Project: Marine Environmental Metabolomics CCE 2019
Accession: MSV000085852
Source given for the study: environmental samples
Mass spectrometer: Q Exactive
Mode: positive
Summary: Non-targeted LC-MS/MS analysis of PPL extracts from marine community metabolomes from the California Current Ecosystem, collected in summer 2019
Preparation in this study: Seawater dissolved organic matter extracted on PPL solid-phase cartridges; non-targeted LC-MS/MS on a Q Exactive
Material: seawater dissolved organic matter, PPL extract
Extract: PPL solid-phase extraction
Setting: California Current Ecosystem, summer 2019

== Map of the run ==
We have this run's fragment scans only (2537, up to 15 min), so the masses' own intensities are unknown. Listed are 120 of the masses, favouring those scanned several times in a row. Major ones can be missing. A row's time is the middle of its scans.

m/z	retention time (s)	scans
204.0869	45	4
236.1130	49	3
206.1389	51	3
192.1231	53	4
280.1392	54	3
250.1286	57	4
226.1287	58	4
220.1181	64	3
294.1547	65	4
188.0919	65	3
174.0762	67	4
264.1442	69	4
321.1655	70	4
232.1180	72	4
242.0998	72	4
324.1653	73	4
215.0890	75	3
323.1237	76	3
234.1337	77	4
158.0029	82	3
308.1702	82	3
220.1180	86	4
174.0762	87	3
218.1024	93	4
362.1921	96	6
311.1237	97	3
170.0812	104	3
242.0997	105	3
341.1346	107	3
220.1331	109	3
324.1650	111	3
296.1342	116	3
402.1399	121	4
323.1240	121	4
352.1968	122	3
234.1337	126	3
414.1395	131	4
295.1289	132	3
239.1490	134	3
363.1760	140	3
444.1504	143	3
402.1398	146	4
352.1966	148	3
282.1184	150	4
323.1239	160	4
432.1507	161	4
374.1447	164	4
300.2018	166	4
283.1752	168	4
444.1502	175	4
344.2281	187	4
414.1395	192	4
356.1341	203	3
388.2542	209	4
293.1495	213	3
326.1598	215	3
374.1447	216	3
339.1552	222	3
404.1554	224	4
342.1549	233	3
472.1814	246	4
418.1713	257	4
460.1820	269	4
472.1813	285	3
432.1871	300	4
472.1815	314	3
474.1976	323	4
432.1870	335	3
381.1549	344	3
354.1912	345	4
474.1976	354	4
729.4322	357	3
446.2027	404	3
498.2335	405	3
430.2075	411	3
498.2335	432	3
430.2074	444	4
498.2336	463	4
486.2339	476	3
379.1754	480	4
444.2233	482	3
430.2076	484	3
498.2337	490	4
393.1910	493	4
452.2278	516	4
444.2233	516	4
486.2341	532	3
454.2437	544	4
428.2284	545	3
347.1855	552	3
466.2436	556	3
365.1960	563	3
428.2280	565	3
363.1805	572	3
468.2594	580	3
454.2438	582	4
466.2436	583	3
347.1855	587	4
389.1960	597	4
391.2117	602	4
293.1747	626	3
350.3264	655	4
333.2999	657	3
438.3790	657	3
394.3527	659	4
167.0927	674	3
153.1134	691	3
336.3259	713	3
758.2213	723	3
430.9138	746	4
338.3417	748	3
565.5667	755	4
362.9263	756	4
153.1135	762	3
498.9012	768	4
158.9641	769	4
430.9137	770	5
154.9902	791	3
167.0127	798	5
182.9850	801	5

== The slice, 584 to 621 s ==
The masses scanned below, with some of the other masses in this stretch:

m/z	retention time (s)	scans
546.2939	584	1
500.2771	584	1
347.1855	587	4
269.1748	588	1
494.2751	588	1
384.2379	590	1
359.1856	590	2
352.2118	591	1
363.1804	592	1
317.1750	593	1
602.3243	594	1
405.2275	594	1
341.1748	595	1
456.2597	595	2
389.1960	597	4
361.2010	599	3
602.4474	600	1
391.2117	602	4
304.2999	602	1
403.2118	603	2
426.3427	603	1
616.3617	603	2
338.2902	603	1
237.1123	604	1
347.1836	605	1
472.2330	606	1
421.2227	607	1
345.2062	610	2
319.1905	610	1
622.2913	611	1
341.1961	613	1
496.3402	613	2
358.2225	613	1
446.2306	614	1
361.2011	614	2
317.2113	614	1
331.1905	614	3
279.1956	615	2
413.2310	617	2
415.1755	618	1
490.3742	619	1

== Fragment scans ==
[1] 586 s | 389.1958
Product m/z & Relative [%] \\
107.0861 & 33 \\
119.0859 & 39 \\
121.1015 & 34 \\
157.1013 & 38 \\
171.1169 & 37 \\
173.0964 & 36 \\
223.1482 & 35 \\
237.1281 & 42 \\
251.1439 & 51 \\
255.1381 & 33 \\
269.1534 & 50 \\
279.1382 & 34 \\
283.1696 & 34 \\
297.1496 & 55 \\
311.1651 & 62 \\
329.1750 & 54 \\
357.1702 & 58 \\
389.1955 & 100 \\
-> Composition C22H29O6+; not identified further. (p = 1.00).
Fragment ions:
- 389.1955 = C22H29O6+ precursor
- 357.1702 = C21H25O5+ (loss of CH4O)
- 329.1750 = C20H25O4+ (loss of C2H4O2)
- 311.1651 = C20H23O3+ (loss of C2H6O3)
- 297.1496 = C19H21O3+ (loss of C3H8O3)
- 283.1696 = C19H23O2+ (loss of C3H6O4)
- 279.1382 = C19H19O2+
- 255.1381 = C17H19O2+ (loss of C5H10O4)
- 251.1439 = C18H19O+ (loss of C4H10O5)
- 237.1281 = C17H17O+ (loss of C5H12O5)
- 223.1482 = C17H19+ (loss of C5H10O6)
- 173.0964 = C12H13O+
- 171.1169 = C13H15+
- 157.1013 = C12H13+
- 121.1015 = C9H13+
- 119.0859 = C9H11+
- 107.0861 = C8H11+

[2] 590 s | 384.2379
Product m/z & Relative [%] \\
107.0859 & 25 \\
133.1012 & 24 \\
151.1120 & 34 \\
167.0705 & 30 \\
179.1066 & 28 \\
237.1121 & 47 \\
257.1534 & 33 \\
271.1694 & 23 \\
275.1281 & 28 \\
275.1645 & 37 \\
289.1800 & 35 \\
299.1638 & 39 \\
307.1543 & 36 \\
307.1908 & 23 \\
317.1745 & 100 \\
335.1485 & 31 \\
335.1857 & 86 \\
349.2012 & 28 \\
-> Likely formula C20H30O6 ([M+NH4]+, ion C20H34NO6+). (p = 0.99).
Fragment ions:
- 349.2012 = C20H29O5+ (loss of H2O + NH3)
- 335.1857 = C19H27O5+
- 307.1908 = C18H27O4+ (loss of C2H7NO2)
- 307.1543 = C17H23O5+
- 289.1800 = C18H25O3+
- 275.1645 = C17H23O3+
- 271.1694 = C18H23O2+
- 237.1121 = C13H17O4+ (loss of C7H17NO2)
- 179.1066 = C11H15O2+
- 167.0705 = C9H11O3+
- 151.1120 = C10H15O+
- 133.1012 = C10H13+
- 107.0859 = C8H11+

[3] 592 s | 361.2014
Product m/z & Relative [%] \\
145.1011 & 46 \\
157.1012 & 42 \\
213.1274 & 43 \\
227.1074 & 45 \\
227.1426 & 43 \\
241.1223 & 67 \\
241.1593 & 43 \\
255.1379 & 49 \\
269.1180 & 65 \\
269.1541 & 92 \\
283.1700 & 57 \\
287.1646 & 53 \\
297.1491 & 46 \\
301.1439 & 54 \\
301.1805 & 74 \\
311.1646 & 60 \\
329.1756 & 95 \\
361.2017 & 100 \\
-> Composition C21H29O5+; not identified further. (p = 0.99).
Fragment ions:
- 361.2017 = C21H29O5+ precursor
- 329.1756 = C20H25O4+ (loss of CH4O)
- 311.1646 = C20H23O3+
- 301.1805 = C19H25O3+ (loss of C2H4O2)
- 301.1439 = C18H21O4+ (loss of C3H8O)
- 297.1491 = C19H21O3+
- 287.1646 = C18H23O3+ (loss of C3H6O2)
- 283.1700 = C19H23O2+ (loss of C2H6O3)
- 269.1541 = C18H21O2+ (loss of C3H8O3)
- 255.1379 = C17H19O2+ (loss of C4H10O3)
- 241.1593 = C17H21O+ (loss of C4H8O4)
- 241.1223 = C16H17O2+ (loss of C5H12O3)
- 227.1074 = C15H15O2+ (loss of C6H14O3)
- 213.1274 = C15H17O+ (loss of C6H12O4)
- 157.1012 = C12H13+
- 145.1011 = C11H13+

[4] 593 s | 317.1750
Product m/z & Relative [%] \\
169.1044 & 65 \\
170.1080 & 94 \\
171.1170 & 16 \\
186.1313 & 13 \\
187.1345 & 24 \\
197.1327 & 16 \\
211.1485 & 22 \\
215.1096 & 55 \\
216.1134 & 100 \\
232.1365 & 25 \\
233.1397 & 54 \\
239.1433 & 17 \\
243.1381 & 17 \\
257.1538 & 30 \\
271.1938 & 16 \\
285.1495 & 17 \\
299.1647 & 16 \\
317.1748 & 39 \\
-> Ion formula probably C19H25O4+.

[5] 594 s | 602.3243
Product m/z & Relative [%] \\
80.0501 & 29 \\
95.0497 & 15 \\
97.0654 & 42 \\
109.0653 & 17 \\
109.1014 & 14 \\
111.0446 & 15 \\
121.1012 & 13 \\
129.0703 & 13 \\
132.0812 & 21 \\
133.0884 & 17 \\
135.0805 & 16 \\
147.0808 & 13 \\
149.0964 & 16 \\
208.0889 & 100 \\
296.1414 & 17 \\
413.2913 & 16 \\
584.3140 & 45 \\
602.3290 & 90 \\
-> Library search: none. Ranked ion formulas (unconfirmed): C33H49NO7P+ 0.81; C35H44N3O6+ 0.11. Assuming C33H49NO7P+: peaks explained: 584.3140 C33H47NO6P+, 296.1414 C15H23NO3P+, 149.0964 C10H13O+, 147.0808 C10H11O+, 135.0805 C9H11O+, 132.0812 C9H10N+, 129.0703 C10H9+, 121.1012 C9H13+, 111.0446 C6H7O2+, 109.1014 C8H13+, 109.0653 C7H9O+, 97.0654 C6H9O+, 95.0497 C6H7O+, 80.0501 C5H6N+.

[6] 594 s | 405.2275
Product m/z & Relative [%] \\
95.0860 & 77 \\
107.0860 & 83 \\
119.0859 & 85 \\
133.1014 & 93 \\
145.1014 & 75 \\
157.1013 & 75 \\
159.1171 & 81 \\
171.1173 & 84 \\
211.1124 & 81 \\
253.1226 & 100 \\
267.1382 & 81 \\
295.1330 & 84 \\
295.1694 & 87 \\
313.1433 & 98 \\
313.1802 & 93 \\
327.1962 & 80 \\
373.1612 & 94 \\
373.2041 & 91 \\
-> Composition C23H33O6+; not identified further. (p = 0.96).
Fragment ions:
- 327.1962 = C21H27O3+ (loss of C2H6O3)
- 313.1802 = C20H25O3+ (loss of C3H8O3)
- 295.1694 = C20H23O2+
- 211.1124 = C15H15O+ (loss of C8H18O5)
- 171.1173 = C13H15+
- 159.1171 = C12H15+
- 157.1013 = C12H13+
- 145.1014 = C11H13+
- 133.1014 = C10H13+
- 119.0859 = C9H11+
- 107.0860 = C8H11+
- 95.0860 = C7H11+

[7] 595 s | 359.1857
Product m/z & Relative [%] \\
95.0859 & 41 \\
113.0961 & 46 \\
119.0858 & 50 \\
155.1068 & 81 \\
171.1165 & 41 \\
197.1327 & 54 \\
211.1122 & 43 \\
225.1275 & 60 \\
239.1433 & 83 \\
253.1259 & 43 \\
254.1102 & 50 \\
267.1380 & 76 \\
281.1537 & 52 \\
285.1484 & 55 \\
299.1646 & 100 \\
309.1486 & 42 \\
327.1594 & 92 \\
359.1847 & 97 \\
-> Composition C21H27O5+; not identified further. (p = 1.00).
Fragment ions:
- 359.1847 = C21H27O5+ precursor
- 327.1594 = C20H23O4+ (loss of CH4O)
- 309.1486 = C20H21O3+
- 299.1646 = C19H23O3+ (loss of C2H4O2)
- 285.1484 = C18H21O3+ (loss of C3H6O2)
- 281.1537 = C19H21O2+ (loss of C2H6O3)
- 267.1380 = C18H19O2+ (loss of C3H8O3)
- 254.1102 = C20H14+•
- 239.1433 = C17H19O+ (loss of C4H8O4)
- 225.1275 = C16H17O+ (loss of C5H10O4)
- 211.1122 = C15H15O+ (loss of C6H12O4)
- 197.1327 = C15H17+ (loss of C6H10O5)
- 171.1165 = C13H15+ (loss of C8H12O5)
- 155.1068 = C9H15O2+
- 119.0858 = C9H11+
- 113.0961 = C7H13O+
- 95.0859 = C7H11+

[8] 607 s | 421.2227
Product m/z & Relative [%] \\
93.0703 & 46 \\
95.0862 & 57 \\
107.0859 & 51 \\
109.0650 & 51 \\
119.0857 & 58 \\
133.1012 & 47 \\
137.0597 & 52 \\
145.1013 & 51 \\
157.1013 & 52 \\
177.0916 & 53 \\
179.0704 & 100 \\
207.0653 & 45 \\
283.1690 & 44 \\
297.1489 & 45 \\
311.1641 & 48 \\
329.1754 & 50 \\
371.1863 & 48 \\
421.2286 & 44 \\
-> Likely formula C23H32O7 ([M+H]+, ion C23H33O7+). (p = 0.84).
Fragment ions:
- 421.2286 = C23H33O7+ precursor
- 371.1863 = C22H27O5+
- 329.1754 = C20H25O4+ (loss of C3H8O3)
- 311.1641 = C20H23O3+
- 207.0653 = C11H11O4+
- 179.0704 = C10H11O3+
- 177.0916 = C11H13O2+
- 157.1013 = C12H13+
- 145.1013 = C11H13+
- 137.0597 = C8H9O2+
- 133.1012 = C10H13+
- 119.0857 = C9H11+
- 109.0650 = C7H9O+
- 107.0859 = C8H11+
- 95.0862 = C7H11+
- 93.0703 = C7H9+

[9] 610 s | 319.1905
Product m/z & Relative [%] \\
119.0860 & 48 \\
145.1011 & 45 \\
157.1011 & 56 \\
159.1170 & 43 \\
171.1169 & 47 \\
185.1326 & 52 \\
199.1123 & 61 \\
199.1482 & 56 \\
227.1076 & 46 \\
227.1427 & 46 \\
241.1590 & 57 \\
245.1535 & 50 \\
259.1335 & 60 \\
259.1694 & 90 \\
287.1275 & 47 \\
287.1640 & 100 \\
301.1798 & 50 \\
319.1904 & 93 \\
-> Composition C19H27O4+; not identified further. (p = 1.00).
Fragment ions:
- 319.1904 = C19H27O4+ precursor
- 301.1798 = C19H25O3+ (loss of H2O)
- 259.1694 = C17H23O2+ (loss of C2H4O2)
- 259.1335 = C16H19O3+ (loss of C3H8O)
- 245.1535 = C16H21O2+ (loss of C3H6O2)
- 241.1590 = C17H21O+ (loss of C2H6O3)
- 199.1482 = C15H19+ (loss of C4H8O4)
- 199.1123 = C14H15O+ (loss of C5H12O3)
- 185.1326 = C14H17+ (loss of C5H10O4)
- 171.1169 = C13H15+ (loss of C6H12O4)
- 159.1170 = C12H15+ (loss of C7H12O4)
- 157.1011 = C12H13+ (loss of C7H14O4)
- 145.1011 = C11H13+ (loss of C8H14O4)
- 119.0860 = C9H11+

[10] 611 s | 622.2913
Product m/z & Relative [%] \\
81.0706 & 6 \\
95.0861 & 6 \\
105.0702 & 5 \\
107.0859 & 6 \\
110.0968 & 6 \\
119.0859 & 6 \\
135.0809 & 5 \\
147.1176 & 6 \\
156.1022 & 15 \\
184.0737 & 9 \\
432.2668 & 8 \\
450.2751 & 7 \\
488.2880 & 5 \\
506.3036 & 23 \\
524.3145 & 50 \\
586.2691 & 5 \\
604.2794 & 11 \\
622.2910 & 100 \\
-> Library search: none. Formula: undetermined. By mass alone: 156.1022 C8H14NO2+, 147.1176 C11H15+, 135.0809 C9H11O+, 119.0859 C9H11+, 110.0968 C7H12N+, 107.0859 C8H11+, 105.0702 C8H9+, 95.0861 C7H11+, 81.0706 C6H9+.

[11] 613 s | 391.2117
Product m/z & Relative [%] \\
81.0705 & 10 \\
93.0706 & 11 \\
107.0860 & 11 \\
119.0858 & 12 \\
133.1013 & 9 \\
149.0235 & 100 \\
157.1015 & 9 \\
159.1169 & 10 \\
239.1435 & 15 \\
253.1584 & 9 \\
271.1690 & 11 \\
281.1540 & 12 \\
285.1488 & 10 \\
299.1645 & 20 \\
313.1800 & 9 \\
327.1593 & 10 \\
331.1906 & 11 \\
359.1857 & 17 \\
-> Likely formula C22H30O6 ([M+H]+, ion C22H31O6+). (p = 0.85).
Fragment ions:
- 359.1857 = C21H27O5+ (loss of CH4O)
- 331.1906 = C20H27O4+ (loss of C2H4O2)
- 327.1593 = C20H23O4+
- 313.1800 = C20H25O3+ (loss of C2H6O3)
- 299.1645 = C19H23O3+ (loss of C3H8O3)
- 285.1488 = C18H21O3+ (loss of C4H10O3)
- 281.1540 = C19H21O2+
- 239.1435 = C17H19O+ (loss of C5H12O5)
- 159.1169 = C12H15+
- 157.1015 = C12H13+
- 149.0235 = C8H5O3+
- 133.1013 = C10H13+
- 119.0858 = C9H11+
- 107.0860 = C8H11+
- 93.0706 = C7H9+
- 81.0705 = C6H9+

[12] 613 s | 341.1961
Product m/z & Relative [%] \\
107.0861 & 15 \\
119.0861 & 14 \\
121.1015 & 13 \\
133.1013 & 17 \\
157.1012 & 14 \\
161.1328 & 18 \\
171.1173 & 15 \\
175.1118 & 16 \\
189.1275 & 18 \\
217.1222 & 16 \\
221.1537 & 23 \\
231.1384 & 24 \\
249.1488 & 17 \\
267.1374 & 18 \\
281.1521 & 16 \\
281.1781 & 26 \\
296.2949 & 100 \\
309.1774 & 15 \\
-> Ion formula probably C18H29O6+. (p = 0.52).
Fragment ions:
- 249.1488 = C15H21O3+ (loss of C3H8O3)
- 231.1384 = C15H19O2+
- 221.1537 = C14H21O2+ (loss of C4H8O4)
- 189.1275 = C13H17O+ (loss of C5H12O5)
- 175.1118 = C12H15O+ (loss of C6H14O5)
- 171.1173 = C13H15+
- 161.1328 = C12H17+ (loss of C6H12O6)
- 157.1012 = C12H13+
- 133.1013 = C10H13+
- 121.1015 = C9H13+
- 119.0861 = C9H11+
- 107.0861 = C8H11+

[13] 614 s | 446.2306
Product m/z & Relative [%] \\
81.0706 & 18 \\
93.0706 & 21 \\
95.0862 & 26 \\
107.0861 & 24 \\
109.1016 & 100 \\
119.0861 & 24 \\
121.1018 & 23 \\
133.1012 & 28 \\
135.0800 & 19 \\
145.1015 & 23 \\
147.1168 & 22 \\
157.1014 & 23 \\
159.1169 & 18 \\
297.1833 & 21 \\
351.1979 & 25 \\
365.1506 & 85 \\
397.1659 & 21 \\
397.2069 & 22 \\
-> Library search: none. Formula: undetermined. By mass alone: 159.1169 C12H15+, 157.1014 C12H13+, 147.1168 C11H15+, 145.1015 C11H13+, 133.1012 C10H13+, 121.1018 C9H13+, 119.0861 C9H11+, 109.1016 C8H13+, 107.0861 C8H11+, 95.0862 C7H11+, 93.0706 C7H9+, 81.0706 C6H9+.

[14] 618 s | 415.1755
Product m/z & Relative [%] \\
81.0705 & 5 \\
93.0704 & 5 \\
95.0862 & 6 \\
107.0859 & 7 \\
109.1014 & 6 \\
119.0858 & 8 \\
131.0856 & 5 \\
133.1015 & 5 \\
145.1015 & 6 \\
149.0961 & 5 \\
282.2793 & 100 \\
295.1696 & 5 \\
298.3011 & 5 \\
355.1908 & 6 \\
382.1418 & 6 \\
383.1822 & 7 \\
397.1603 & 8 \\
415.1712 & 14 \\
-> Ion formula probably C23H27O7+. A better scan would help confirm this. Some main peaks are unassigned, so the spectrum may be mixed.

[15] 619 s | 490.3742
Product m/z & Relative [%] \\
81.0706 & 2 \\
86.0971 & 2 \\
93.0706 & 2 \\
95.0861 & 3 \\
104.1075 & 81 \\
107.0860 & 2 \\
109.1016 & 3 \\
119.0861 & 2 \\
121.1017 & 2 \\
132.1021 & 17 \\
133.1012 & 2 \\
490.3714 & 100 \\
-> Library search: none. Ranked ion formulas (unconfirmed): C26H52NO7+ 0.83. By mass alone: 132.1021 C6H14NO2+, 104.1075 C5H14NO+. Often a marker: 104.1075 (choline); isomers are possible.

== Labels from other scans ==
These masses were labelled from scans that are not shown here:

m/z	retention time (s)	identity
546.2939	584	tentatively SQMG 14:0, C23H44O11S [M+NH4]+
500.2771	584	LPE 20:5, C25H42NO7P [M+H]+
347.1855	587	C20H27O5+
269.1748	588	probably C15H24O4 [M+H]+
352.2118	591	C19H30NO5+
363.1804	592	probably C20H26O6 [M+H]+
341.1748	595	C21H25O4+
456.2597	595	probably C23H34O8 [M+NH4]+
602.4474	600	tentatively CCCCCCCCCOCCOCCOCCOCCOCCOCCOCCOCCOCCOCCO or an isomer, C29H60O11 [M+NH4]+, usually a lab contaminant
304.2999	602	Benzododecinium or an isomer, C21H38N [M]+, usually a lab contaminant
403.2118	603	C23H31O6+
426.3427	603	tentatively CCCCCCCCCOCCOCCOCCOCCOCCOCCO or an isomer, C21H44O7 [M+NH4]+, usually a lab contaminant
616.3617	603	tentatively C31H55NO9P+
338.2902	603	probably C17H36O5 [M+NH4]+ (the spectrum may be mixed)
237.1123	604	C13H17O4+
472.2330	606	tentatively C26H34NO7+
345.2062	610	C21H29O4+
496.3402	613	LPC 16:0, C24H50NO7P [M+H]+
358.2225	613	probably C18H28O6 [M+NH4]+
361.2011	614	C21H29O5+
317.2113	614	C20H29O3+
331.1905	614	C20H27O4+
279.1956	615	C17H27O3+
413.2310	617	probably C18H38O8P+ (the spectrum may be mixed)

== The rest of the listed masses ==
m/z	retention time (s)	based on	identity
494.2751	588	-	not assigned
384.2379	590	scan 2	probably C20H30O6 [M+NH4]+
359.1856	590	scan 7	C21H27O5+
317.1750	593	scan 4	tentatively C19H25O4+
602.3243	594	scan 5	not assigned
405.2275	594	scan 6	C23H33O6+
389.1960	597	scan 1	C22H29O6+
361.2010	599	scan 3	C21H29O5+
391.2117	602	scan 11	probably C22H30O6 [M+H]+
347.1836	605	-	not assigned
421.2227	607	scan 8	probably C23H32O7 [M+H]+
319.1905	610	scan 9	C19H27O4+
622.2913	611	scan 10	not assigned
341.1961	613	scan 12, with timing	probably [M+H]+ of the molecule that gives 358.2225 (C18H28O6)
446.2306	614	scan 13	not assigned
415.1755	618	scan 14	tentatively C23H27O7+ (the spectrum may be mixed)
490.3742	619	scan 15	not assigned

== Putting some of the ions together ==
- At 613 s, 2 masses probably come from one molecule, C18H28O6: 358.2225 [M+NH4]+ and 341.1961 [M+H]+.